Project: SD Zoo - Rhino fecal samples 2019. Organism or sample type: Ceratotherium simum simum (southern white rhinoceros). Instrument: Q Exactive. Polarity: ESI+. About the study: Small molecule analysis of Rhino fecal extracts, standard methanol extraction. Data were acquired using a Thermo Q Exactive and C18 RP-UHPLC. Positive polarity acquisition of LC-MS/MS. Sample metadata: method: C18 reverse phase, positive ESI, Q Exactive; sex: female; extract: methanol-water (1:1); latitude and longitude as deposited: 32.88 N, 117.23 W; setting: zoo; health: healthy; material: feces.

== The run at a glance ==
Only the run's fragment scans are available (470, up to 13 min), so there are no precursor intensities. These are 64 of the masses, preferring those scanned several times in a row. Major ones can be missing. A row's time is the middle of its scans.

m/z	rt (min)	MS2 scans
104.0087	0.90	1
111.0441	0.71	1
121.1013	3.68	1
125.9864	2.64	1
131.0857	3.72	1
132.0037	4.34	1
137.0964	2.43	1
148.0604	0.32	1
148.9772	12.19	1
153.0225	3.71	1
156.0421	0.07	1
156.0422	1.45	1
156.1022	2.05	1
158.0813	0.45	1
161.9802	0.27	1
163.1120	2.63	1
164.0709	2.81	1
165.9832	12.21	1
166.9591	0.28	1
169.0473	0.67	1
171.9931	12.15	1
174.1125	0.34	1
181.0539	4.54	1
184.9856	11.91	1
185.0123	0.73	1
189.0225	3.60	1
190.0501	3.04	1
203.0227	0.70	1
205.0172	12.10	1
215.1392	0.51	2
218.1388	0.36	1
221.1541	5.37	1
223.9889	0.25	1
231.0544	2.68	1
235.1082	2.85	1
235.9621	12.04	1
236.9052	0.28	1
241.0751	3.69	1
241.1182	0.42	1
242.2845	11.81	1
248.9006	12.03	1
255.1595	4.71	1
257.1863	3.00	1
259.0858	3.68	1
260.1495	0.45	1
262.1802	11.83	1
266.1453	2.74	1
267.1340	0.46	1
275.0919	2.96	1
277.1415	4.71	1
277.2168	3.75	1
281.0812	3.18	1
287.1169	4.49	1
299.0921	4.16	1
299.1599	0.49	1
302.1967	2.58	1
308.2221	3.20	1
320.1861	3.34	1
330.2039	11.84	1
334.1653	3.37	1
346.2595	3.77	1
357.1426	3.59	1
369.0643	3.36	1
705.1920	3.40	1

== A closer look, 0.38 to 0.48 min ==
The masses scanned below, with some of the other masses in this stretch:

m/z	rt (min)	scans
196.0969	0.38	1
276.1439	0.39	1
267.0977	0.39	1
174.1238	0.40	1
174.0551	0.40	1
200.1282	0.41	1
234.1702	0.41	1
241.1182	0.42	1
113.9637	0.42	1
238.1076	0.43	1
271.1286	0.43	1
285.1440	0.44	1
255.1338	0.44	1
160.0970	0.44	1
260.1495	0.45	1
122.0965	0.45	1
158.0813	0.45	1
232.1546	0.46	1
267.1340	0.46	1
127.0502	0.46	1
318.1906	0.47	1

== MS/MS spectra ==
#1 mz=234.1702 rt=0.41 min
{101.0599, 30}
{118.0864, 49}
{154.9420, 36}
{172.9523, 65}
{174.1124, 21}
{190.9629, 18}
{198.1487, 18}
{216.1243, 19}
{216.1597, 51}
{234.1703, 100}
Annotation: C11H24NO4+; most likely C11H23NO4 as [M+H]+. No structure assigned. (p = 0.72).
Peak assignments: 101.0599 = C5H9O2+; 118.0864 = C5H12NO2+; 174.1124 = C8H16NO3+ (C3H8O lost); 198.1487 = C11H20NO2+ (2 H2O lost); 216.1597 = C11H22NO3+ (H2O lost); 234.1703 = C11H24NO4+ (precursor)

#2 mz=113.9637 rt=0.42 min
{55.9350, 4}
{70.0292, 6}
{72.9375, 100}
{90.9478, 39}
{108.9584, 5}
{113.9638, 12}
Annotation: Likely iron adduct ion: FeC2H4NO+. (p = 0.97)

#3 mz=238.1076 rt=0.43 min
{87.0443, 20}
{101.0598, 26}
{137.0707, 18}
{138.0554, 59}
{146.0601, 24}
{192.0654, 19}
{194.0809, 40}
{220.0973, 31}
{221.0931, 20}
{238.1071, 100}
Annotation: C12H16NO4+; most likely C12H15NO4 as [M+H]+. No structure assigned. (p = 0.81).
Peak assignments: 87.0443 = C4H7O2+; 101.0598 = C5H9O2+; 138.0554 = C7H8NO2+; 146.0601 = C9H8NO+ (C3H8O3 lost); 192.0654 = C10H10NO3+ (C2H6O lost); 194.0809 = C10H12NO3+ (C2H4O lost); 220.0973 = C12H14NO3+ (H2O lost); 238.1071 = C12H16NO4+ (precursor)

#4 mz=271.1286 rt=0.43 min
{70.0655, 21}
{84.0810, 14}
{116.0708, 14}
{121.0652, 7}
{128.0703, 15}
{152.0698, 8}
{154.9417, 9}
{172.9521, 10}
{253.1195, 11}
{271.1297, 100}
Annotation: C12H19N2O5+; most likely C12H18N2O5 as [M+H]+. No structure assigned. (p = 0.77). Likely class: Carboxylic acids and derivatives. This scan alone may not settle the call.
Peak assignments: 70.0655 = C4H8N+; 84.0810 = C5H10N+; 116.0708 = C5H10NO2+; 121.0652 = C8H9O+; 128.0703 = C6H10NO2+; 253.1195 = C12H17N2O4+ (H2O lost); 271.1297 = C12H19N2O5+ (precursor)

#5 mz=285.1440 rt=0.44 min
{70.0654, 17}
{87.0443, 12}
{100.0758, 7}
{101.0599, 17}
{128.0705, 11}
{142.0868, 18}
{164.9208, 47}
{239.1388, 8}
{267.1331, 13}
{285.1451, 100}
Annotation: Best ion formula, uncertain: C13H21N2O5+. This scan alone may not settle the call. (p = 0.75).
Peak assignments: 70.0654 = C4H8N+; 87.0443 = C4H7O2+; 100.0758 = C5H10NO+; 101.0599 = C5H9O2+; 128.0705 = C6H10NO2+; 142.0868 = C7H12NO2+; 239.1388 = C12H19N2O3+ (CH2O2 lost); 285.1451 = C13H21N2O5+ (precursor)

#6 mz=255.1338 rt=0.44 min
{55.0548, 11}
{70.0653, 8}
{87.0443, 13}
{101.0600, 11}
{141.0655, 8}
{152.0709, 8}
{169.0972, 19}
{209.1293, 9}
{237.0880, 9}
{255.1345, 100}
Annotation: The ion is C12H19N2O4+. This scan alone may not settle the call. (p = 0.94).
Peak assignments: 55.0548 = C4H7+; 70.0653 = C4H8N+; 87.0443 = C4H7O2+; 101.0600 = C5H9O2+; 141.0655 = C6H9N2O2+; 152.0709 = C8H10NO2+; 169.0972 = C8H13N2O2+ (C4H6O2 lost); 209.1293 = C11H17N2O2+ (CH2O2 lost); 255.1345 = C12H19N2O4+ (precursor)

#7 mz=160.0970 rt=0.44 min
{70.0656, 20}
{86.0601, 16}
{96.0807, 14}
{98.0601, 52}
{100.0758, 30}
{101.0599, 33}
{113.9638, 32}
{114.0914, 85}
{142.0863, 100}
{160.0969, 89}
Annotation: The ion is C7H14NO3+. This scan alone may not settle the call. (p = 0.98).
Peak assignments: 70.0656 = C4H8N+ (C3H6O3 lost); 86.0601 = C4H8NO+ (C3H6O2 lost); 96.0807 = C6H10N+ (CH2O2 + H2O lost); 98.0601 = C5H8NO+ (C2H6O2 lost); 100.0758 = C5H10NO+ (C2H4O2 lost); 101.0599 = C5H9O2+ (C2H5NO lost); 114.0914 = C6H12NO+ (CH2O2 lost); 142.0863 = C7H12NO2+ (H2O lost); 160.0969 = C7H14NO3+ (precursor)

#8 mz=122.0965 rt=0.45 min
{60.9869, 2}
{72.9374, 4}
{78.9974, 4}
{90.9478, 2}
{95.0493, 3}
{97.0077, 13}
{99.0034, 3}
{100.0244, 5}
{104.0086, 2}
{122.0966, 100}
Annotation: The ion is C8H12N+. This scan alone may not settle the call.

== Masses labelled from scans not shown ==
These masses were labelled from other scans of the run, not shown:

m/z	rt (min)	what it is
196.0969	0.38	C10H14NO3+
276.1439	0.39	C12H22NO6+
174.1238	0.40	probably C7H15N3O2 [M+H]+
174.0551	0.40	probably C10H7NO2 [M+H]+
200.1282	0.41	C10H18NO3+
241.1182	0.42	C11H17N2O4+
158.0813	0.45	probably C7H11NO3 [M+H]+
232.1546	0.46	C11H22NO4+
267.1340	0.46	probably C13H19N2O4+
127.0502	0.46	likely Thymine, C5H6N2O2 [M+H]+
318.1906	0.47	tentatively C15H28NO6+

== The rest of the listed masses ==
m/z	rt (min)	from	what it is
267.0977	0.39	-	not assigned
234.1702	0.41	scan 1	probably C11H23NO4 [M+H]+
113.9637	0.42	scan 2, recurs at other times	probably an iron adduct ion (perhaps background, or a peak's tail)
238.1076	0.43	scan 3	probably C12H15NO4 [M+H]+
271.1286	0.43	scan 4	probably C12H18N2O5 [M+H]+
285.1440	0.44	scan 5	tentatively C13H21N2O5+
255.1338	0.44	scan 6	probably C12H19N2O4+
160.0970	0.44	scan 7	probably C7H14NO3+
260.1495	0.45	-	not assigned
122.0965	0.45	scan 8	probably C8H12N+